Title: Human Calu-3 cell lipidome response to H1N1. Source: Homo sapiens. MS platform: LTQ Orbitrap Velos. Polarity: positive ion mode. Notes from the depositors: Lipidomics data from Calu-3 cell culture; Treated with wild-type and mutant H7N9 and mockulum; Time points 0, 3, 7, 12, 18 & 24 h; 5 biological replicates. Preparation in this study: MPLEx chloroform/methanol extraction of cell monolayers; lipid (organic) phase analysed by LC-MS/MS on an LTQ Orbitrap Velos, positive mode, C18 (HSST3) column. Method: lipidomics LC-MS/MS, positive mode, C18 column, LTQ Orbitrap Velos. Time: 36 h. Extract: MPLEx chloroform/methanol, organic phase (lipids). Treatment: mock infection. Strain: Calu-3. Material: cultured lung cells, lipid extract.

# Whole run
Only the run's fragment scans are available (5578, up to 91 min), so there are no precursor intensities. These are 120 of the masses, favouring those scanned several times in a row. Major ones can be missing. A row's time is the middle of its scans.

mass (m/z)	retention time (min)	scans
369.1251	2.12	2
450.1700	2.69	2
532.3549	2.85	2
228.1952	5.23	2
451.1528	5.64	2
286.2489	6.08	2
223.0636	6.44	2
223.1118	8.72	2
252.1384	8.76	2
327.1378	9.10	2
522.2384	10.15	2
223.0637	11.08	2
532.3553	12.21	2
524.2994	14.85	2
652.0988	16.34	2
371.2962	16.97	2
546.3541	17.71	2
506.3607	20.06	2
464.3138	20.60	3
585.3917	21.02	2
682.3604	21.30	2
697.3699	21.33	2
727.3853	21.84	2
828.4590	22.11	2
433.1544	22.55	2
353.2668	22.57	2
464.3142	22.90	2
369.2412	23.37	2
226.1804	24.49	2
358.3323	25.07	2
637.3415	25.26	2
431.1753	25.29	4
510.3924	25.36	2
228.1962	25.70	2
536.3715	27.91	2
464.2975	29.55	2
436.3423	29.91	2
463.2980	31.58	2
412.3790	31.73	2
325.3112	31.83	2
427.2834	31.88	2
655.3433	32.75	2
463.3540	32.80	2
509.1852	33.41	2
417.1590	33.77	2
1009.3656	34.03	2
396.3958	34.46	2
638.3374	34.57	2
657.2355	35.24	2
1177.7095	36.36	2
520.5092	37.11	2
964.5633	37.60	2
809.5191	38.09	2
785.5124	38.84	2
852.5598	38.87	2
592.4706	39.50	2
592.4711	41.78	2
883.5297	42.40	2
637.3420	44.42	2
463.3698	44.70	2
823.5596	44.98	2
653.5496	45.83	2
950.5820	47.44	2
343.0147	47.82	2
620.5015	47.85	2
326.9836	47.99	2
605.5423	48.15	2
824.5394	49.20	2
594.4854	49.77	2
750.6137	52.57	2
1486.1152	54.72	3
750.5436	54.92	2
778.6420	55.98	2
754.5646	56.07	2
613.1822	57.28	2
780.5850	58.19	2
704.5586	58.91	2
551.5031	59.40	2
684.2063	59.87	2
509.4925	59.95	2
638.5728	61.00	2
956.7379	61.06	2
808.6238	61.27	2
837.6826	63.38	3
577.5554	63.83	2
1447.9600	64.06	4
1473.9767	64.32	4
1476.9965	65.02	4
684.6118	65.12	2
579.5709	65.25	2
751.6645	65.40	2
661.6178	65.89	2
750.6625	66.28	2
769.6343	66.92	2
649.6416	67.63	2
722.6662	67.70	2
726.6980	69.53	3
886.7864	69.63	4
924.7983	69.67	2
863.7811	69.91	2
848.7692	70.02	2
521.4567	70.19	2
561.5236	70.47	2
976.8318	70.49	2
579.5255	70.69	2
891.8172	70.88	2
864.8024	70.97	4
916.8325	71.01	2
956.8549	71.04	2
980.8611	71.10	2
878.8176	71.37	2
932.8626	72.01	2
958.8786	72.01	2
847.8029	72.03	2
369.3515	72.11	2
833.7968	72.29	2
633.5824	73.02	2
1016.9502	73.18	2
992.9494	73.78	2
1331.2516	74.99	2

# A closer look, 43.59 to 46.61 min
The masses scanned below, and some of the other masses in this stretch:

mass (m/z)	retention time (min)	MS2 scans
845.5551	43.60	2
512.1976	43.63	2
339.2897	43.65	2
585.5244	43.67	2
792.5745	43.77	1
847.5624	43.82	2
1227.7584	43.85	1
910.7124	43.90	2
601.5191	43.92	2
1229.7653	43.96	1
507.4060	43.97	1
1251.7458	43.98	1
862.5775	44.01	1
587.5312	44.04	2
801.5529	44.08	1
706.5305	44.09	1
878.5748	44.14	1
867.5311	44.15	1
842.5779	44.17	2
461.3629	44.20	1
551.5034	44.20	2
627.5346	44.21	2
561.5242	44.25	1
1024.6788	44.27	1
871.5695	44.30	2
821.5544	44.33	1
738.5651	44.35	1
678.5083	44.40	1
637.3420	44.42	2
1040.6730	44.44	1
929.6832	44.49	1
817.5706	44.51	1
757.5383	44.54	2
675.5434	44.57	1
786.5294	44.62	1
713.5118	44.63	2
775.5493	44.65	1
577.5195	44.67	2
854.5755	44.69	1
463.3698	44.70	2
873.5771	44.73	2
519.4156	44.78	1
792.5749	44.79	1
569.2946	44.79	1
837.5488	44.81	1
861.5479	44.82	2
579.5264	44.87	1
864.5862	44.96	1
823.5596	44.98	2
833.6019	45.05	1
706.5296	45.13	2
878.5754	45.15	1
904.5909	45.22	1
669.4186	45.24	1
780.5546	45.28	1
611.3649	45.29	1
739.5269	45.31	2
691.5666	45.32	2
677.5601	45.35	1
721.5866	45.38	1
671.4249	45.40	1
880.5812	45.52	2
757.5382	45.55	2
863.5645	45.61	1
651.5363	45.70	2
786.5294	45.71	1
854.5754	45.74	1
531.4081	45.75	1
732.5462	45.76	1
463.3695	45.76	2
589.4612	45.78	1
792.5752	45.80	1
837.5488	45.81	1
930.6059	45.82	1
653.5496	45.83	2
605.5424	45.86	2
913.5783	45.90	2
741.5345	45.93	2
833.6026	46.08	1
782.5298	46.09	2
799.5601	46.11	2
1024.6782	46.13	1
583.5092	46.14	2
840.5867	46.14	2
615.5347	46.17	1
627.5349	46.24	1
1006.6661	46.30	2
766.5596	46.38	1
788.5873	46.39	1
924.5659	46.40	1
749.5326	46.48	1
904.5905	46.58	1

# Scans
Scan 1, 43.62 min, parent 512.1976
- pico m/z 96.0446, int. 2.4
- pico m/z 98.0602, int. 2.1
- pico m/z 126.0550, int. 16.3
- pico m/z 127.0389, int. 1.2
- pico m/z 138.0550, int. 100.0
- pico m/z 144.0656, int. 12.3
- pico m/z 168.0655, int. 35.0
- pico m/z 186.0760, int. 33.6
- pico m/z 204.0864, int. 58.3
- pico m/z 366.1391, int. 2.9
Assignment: [M+H-H2O]+ of C20H35NO15; a weak lead is globo-H, CC(=O)NC1C(O)OC(CO)C(O)C1OC1OC(CO)C(O)C(O)C1OC1OC(C)C(O)C(O)C1O or something close to it. Likely class: Organooxygen compounds.
Peak assignments:
- 126.0550 C6H8NO2+
- 138.0550 C7H8NO2+
- 144.0656 C6H10NO3+
- 168.0655 C8H10NO3+
- 186.0760 C8H12NO4+
- 204.0864 C8H14NO5+
Candidates for C20H35NO15 [M+H-H2O]+, with the chance of each:
- globo-H, CC(=O)NC1C(O)OC(CO)C(O)C1OC1OC(CO)C(O)C(O)C1OC1OC(C)C(O)C(O)C1O: 31%
- Glycan Le-X Trisaccharide, CC(=O)NC1C(O)OC(CO)C(OC2OC(CO)C(O)C(O)C2O)C1OC1OC(C)C(O)C(O)C1O: 8%
- Glycan Le-A Trisaccharide, CC(=O)NC1C(O)OC(CO)C(OC2OC(C)C(O)C(O)C2O)C1OC1OC(CO)C(O)C(O)C1O: 6%
- other: 55%

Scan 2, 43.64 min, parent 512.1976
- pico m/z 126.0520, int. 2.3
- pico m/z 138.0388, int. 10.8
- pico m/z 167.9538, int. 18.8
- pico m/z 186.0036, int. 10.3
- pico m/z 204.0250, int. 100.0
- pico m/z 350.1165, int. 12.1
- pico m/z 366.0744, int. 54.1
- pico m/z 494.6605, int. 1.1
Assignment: Ion formula C20H34NO14+; adduct and structure open. A better scan would help confirm this.

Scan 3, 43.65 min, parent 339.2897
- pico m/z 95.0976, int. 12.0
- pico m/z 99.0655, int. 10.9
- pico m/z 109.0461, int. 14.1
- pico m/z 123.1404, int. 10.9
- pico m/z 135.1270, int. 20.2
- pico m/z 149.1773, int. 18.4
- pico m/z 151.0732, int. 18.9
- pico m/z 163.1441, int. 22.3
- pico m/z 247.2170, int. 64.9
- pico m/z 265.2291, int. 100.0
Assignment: Ion formula C21H39O3+; adduct and structure open. A better scan would help confirm this. Much of the strong signal is not assigned to this ion.

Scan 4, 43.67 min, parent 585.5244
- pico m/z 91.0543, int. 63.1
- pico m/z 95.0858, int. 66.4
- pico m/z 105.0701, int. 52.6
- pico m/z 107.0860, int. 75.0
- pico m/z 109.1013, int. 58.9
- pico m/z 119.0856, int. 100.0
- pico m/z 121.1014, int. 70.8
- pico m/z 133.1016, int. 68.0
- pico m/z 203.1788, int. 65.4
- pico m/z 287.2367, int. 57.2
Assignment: Candidate ion formulas, none certain: C39H69O3+ 0.84. The first would be C39H68O3 as [M+H]+. Assuming C39H69O3+: assigned product ions: 287.2367 C20H31O+, 203.1788 C15H23+, 133.1016 C10H13+, 121.1014 C9H13+, 119.0856 C9H11+, 109.1013 C8H13+, 107.0860 C8H11+, 105.0701 C8H9+, 95.0858 C7H11+, 91.0543 C7H7+. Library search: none.

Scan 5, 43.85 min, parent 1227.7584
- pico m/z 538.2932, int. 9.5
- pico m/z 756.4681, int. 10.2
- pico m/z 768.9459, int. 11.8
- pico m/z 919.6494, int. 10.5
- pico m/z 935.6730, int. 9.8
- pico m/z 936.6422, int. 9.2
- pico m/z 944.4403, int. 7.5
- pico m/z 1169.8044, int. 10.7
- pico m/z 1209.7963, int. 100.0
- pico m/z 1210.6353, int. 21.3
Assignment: Ion formula probably C60H111N2O23+. This ion alone may not settle the call. Much of the strong signal is not assigned to this ion.

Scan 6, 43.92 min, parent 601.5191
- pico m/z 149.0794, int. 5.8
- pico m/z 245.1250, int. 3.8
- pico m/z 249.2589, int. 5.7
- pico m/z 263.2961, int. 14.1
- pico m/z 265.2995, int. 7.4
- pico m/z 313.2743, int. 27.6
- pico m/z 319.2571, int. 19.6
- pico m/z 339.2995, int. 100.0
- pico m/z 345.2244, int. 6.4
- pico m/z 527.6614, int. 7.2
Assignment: Ion formula C39H69O4+; adduct and structure open. A better scan would help confirm this. Much of the strong signal is not assigned to this ion.

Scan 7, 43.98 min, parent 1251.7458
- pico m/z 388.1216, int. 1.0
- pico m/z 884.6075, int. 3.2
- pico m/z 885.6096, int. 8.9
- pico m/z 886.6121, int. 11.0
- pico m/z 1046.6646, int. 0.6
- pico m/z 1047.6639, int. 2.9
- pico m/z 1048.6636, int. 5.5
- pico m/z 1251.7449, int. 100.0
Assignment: Ion formula probably C60H110N2NaO23+. What was isolated is the M+2 isotope of that ion.

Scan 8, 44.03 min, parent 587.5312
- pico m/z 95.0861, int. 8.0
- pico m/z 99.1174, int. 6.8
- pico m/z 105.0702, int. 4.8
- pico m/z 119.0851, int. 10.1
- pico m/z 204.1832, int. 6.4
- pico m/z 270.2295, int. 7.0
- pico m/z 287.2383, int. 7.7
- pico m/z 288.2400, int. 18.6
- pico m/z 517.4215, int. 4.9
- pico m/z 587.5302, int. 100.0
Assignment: Low-mass fragments fit 119.0851 C9H11+, 105.0702 C8H9+, 99.1174 C7H15+, 95.0861 C7H11+. No confident formula. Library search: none.

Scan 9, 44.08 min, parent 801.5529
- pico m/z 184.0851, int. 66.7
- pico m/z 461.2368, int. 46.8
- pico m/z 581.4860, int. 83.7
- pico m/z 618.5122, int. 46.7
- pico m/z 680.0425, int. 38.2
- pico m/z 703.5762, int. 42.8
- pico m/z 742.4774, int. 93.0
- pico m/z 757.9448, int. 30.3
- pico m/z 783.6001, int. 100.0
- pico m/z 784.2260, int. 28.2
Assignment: Precursor loses C3H9N to 742.4774, H3PO4 to 703.5762. No confident formula. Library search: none.

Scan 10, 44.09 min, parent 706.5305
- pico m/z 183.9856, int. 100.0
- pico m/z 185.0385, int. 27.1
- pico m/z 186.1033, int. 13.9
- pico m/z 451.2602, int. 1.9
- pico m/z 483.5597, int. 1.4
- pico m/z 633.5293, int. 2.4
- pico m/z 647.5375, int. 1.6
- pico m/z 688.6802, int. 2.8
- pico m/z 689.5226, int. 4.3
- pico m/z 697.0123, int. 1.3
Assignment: Ion formula probably C38H75NO8P+. What was isolated is the M+2 isotope of that ion.

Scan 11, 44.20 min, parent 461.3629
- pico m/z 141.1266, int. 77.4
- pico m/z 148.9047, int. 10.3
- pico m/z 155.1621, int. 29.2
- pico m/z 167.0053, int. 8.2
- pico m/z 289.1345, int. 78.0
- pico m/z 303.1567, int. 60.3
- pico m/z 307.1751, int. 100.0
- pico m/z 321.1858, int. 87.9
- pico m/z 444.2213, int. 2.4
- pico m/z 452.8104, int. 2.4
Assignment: Ion formula probably C29H49O4+. This ion alone may not settle the call. Much of the strong signal is not assigned to this ion.

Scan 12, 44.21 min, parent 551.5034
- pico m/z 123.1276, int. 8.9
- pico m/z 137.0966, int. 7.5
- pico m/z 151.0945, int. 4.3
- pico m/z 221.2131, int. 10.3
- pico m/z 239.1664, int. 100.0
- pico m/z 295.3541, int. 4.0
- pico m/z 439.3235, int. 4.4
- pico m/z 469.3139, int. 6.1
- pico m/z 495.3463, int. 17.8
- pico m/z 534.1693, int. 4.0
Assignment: Ion formula C35H67O4+; adduct and structure open. A better scan would help confirm this.

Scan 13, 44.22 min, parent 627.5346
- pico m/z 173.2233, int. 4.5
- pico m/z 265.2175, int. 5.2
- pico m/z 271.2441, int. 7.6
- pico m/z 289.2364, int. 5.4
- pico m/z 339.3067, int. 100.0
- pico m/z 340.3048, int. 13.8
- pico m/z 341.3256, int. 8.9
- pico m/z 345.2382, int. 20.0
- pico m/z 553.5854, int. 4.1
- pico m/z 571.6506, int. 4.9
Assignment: Ion formula C41H71O4+; adduct and structure open. A better scan would help confirm this.

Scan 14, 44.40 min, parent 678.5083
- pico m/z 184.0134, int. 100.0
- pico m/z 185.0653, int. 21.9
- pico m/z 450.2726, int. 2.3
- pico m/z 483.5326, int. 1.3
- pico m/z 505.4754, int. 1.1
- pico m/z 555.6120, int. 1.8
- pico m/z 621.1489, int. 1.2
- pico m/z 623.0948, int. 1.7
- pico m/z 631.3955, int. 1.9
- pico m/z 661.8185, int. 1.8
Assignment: Ion formula probably C36H73NO8P+. Likely class: Glycerophospholipids.

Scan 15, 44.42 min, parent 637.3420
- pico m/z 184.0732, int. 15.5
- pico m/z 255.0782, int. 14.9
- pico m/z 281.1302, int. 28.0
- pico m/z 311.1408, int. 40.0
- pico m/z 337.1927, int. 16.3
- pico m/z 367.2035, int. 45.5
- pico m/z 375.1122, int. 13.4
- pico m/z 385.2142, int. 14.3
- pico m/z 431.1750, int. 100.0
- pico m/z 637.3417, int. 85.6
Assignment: Candidate ion formulas, none certain: C34H55O7P2+ 0.42. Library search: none.

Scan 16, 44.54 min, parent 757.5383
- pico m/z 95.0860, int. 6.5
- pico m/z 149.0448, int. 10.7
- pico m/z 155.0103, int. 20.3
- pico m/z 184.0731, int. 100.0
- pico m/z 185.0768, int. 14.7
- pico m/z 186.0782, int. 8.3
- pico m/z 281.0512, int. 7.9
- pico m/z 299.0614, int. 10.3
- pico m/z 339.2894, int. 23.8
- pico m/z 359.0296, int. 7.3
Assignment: Low-mass fragments fit 95.0860 C7H11+. No confident formula. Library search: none.

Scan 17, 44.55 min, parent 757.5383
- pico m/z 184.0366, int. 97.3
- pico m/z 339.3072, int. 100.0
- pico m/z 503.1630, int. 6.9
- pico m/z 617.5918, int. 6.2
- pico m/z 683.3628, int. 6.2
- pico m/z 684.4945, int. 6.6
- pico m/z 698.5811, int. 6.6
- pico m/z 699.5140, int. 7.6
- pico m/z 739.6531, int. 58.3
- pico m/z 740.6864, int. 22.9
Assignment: Ion formula probably C42H78O9P+.

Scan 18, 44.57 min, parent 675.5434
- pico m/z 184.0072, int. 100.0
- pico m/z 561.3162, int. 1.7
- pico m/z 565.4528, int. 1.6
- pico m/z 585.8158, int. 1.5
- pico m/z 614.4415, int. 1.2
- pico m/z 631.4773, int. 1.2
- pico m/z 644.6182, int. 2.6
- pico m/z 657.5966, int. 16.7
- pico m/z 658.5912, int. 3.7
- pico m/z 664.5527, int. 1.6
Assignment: Ion formula probably C37H76N2O6P+.

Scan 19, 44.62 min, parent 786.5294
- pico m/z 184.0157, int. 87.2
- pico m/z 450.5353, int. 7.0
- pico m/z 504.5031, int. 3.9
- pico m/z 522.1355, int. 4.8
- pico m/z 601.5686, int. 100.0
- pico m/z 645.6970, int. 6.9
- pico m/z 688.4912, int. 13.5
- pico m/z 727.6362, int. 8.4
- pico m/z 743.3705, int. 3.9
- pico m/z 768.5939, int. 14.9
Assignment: Ion formula probably C42H77NO10P+.
Peak assignments:
- 184.0157 C7H7NO3P+
- 688.4912 C37H71NO8P+

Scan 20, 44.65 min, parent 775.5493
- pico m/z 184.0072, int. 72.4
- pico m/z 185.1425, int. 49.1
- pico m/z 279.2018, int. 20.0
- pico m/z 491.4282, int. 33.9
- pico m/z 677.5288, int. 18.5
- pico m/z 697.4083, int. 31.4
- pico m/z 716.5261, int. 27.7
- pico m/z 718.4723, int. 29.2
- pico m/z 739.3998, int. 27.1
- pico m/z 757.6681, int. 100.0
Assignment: Ion formula probably C42H80O10P+. This ion alone may not settle the call.

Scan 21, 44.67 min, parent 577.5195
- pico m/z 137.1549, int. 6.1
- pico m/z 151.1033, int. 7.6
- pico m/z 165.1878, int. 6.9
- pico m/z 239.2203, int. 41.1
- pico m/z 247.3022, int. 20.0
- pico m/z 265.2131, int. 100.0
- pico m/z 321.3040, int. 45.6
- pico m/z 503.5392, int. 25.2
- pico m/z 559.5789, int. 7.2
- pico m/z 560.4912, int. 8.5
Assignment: Ion formula C37H69O4+; adduct and structure open. A better scan would help confirm this.

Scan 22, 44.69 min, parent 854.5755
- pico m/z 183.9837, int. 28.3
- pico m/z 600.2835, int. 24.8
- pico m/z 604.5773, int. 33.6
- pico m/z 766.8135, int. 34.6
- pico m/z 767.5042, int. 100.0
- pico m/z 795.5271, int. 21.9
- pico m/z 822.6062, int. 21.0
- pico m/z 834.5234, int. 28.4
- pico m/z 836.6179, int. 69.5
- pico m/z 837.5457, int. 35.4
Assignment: Ion formula probably C43H85NO13P+. This ion alone may not settle the call.

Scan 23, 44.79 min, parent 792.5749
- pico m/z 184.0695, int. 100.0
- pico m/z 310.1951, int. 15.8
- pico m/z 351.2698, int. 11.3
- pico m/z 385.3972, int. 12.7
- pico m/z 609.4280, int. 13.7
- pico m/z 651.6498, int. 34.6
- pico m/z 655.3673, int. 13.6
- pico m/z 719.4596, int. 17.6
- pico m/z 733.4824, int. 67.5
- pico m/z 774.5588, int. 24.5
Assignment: Ion formula probably C42H83NO10P+.

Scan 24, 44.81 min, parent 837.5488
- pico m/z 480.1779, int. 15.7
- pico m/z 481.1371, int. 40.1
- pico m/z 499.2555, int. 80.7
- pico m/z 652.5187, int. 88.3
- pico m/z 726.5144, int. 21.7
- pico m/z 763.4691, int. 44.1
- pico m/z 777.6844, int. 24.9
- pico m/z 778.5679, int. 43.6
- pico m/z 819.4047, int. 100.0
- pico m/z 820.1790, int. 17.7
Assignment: Ion formula probably C43H82O13P+. This ion alone may not settle the call.

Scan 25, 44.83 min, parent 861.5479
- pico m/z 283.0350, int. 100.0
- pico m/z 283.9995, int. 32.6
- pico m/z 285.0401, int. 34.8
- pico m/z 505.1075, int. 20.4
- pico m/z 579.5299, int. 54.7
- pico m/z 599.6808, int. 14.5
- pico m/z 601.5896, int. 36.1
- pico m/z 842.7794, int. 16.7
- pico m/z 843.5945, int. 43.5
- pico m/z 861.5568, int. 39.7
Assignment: A weak lead: PI 34:0, C43H83O13P, [M+Na]+.
Peak assignments:
- 285.0401 C15H9O6+
- 579.5299 C35H72NaO4+
- 861.5568 C43H83NaO13P+ precursor

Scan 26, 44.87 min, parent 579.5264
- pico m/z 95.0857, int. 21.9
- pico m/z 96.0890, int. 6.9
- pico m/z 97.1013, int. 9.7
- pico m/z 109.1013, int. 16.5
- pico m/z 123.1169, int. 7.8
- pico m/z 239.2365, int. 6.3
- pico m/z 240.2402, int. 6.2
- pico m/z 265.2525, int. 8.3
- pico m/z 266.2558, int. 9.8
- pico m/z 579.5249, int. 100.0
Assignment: Low-mass fragments fit 123.1169 C9H15+, 109.1013 C8H13+, 97.1013 C7H13+, 95.0857 C7H11+. No confident formula. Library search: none.

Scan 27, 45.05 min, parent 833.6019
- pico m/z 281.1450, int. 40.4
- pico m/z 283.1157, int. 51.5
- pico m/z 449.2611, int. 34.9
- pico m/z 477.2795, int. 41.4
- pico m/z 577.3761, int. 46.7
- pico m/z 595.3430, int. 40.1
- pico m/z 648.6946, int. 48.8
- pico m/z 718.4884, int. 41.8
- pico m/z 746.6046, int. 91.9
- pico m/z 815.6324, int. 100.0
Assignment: Ion formula probably C44H86N2O10P+. This ion alone may not settle the call.

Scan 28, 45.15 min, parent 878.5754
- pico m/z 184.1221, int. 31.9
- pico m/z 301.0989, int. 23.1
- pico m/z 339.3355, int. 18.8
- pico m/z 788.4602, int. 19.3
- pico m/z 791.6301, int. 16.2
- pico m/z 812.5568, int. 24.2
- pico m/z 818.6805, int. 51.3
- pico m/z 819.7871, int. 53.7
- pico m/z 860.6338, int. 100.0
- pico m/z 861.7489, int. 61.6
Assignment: Ion formula probably C45H85NO13P+. This ion alone may not settle the call. Much of the strong signal is not assigned to this ion.

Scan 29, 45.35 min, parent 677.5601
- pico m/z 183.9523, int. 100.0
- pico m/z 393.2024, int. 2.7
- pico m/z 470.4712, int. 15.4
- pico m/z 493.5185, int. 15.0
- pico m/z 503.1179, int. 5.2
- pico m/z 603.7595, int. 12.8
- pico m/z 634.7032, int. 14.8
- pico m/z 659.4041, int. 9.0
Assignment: Likely inorganic or metal-containing ion.

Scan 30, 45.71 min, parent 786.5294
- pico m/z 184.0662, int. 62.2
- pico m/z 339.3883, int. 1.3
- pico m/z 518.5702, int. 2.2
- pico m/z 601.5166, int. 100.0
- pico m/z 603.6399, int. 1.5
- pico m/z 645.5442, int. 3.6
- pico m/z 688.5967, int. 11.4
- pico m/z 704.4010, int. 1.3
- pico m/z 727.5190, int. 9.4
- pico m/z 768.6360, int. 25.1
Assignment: Level 3: PS 36:3 | C42H76NO10P | [M+H]+.
Peak assignments:
- 601.5166 C39H69O4+

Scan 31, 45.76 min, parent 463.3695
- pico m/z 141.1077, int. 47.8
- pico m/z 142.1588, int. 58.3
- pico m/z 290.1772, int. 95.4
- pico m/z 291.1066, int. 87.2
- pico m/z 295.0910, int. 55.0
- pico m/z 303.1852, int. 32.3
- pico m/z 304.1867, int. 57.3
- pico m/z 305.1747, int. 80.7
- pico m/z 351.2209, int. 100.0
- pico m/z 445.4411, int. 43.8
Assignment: Low-mass fragments fit 142.1588 C9H20N+. No confident formula. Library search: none.

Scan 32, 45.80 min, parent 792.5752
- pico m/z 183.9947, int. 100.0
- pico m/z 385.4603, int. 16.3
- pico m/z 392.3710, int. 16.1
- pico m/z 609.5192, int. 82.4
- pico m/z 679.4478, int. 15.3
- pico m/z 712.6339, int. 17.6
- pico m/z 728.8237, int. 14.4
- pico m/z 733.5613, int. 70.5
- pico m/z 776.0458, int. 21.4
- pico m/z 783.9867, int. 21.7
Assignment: Likely the lipid PS 36:0 (C42H82NO10P, [M+H]+).

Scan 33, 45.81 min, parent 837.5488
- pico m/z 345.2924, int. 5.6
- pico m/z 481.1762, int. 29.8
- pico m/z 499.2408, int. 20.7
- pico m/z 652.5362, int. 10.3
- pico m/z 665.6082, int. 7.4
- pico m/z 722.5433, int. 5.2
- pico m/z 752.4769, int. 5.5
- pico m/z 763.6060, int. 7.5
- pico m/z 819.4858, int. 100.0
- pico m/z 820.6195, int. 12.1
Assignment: Ion formula probably C43H82O13P+. This ion alone may not settle the call. Much of the strong signal is not assigned to this ion.

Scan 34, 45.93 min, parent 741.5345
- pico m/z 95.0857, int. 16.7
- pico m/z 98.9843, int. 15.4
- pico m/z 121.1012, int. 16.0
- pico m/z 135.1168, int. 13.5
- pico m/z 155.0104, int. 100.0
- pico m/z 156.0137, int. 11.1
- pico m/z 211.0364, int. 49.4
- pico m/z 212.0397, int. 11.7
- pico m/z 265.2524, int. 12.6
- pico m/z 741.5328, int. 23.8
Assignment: Low-mass fragments fit 135.1168 C10H15+, 121.1012 C9H13+, 95.0857 C7H11+. No confident formula. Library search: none.

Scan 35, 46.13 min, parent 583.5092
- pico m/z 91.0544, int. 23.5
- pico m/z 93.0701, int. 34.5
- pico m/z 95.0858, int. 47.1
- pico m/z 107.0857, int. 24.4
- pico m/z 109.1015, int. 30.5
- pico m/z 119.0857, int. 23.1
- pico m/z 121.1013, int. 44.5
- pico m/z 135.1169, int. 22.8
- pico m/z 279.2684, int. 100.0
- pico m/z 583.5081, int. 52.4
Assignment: Ion formula probably C39H67O3+.
Peak assignments:
- 91.0544 C7H7+
- 93.0701 C7H9+
- 95.0858 C7H11+
- 107.0857 C8H11+
- 109.1015 C8H13+
- 119.0857 C9H11+
- 121.1013 C9H13+
- 135.1169 C10H15+
- 279.2684 C19H35O+
- 583.5081 C39H67O3+ precursor

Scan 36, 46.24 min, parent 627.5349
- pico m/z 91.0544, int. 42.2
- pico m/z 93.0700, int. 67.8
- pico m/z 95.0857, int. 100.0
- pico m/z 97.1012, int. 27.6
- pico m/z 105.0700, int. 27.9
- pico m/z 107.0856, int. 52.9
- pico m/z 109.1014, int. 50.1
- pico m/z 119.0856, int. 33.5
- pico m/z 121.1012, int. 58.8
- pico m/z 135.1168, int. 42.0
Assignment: Ion C41H71O4+, likely [M+H-H2O]+ of C41H72O5; structure open. Likely class: Glycerolipids.
Peak assignments:
- 91.0544 C7H7+
- 93.0700 C7H9+
- 95.0857 C7H11+
- 97.1012 C7H13+
- 105.0700 C8H9+
- 107.0856 C8H11+
- 109.1014 C8H13+
- 119.0856 C9H11+
- 121.1012 C9H13+
- 135.1168 C10H15+

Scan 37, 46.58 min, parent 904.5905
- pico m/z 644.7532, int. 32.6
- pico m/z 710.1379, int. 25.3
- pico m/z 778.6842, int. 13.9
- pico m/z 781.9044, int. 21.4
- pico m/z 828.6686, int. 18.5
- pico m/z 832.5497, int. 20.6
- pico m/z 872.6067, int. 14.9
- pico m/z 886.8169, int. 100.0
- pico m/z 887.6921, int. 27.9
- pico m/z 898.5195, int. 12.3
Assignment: Ion formula probably C47H87NO13P+.

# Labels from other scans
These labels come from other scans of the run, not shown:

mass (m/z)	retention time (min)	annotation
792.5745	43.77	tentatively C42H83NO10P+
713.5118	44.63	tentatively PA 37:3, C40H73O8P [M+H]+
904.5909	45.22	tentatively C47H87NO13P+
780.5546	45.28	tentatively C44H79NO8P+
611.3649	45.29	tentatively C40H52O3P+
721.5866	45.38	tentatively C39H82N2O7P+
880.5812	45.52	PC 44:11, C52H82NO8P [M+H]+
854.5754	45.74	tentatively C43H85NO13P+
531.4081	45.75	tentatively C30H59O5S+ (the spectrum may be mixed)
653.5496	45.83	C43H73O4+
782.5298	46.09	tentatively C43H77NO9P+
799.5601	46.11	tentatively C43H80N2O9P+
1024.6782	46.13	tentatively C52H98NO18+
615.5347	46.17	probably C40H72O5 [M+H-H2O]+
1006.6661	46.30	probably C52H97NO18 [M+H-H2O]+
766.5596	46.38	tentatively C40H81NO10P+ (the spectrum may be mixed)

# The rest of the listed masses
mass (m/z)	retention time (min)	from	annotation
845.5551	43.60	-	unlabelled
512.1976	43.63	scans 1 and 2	tentatively globo-H or an isomer, C20H35NO15 [M+H-H2O]+
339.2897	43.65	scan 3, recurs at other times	probably C21H39O3+ (the spectrum may be mixed) (perhaps background, or a peak's tail)
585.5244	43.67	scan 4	unlabelled
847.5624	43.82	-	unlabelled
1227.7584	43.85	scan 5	tentatively C60H111N2O23+ (the spectrum may be mixed)
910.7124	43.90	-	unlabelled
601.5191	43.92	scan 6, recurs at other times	probably C39H69O4+ (the spectrum may be mixed) (perhaps background, or a peak's tail)
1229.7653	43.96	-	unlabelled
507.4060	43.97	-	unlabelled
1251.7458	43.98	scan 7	perhaps an isotope peak of C60H110N2NaO23+
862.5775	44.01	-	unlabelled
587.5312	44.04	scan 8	unlabelled
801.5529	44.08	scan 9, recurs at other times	unlabelled (perhaps background, or a peak's tail)
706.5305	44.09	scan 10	perhaps an isotope peak of C38H75NO8P+
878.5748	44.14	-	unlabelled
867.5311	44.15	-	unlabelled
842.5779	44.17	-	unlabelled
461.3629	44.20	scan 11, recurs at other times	tentatively C29H49O4+ (the spectrum may be mixed) (perhaps background, or a peak's tail)
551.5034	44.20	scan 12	probably C35H67O4+
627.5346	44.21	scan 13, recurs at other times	probably C41H71O4+ (perhaps background, or a peak's tail)
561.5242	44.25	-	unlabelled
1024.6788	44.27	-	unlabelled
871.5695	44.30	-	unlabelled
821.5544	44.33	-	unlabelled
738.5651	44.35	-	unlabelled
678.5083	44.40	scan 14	tentatively C36H73NO8P+
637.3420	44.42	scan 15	unlabelled
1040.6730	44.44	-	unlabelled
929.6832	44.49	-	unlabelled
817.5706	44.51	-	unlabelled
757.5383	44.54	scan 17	tentatively C42H78O9P+
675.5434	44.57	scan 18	tentatively C37H76N2O6P+
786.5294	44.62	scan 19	tentatively C42H77NO10P+
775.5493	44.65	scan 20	tentatively C42H80O10P+
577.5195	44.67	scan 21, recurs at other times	probably C37H69O4+ (perhaps background, or a peak's tail)
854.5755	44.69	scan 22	tentatively C43H85NO13P+
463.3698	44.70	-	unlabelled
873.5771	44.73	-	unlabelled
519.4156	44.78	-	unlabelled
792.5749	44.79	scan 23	tentatively C42H83NO10P+
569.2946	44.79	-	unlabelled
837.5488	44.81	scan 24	tentatively C43H82O13P+
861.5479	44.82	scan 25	tentatively PI 34:0, C43H83O13P [M+Na]+
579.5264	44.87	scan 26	unlabelled
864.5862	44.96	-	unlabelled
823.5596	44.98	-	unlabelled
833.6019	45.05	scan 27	tentatively C44H86N2O10P+
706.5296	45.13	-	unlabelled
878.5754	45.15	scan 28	tentatively C45H85NO13P+ (the spectrum may be mixed)
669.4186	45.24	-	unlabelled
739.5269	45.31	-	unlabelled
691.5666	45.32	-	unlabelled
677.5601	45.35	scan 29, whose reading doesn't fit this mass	unlabelled
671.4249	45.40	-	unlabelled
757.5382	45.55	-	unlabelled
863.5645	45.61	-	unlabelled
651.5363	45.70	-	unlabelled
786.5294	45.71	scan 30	PS 36:3, C42H76NO10P [M+H]+
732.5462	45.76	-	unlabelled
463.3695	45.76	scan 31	unlabelled
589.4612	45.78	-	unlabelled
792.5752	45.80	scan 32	likely PS 36:0, C42H82NO10P [M+H]+
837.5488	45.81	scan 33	tentatively C43H82O13P+ (the spectrum may be mixed)
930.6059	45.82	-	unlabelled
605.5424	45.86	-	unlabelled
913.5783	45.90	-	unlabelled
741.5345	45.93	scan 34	unlabelled
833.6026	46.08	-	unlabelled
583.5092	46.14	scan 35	tentatively C39H67O3+
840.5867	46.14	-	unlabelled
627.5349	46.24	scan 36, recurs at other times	probably C41H72O5 [M+H-H2O]+ (perhaps background, or a peak's tail)
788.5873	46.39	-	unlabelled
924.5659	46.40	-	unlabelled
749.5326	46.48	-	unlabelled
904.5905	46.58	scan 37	tentatively C47H87NO13P+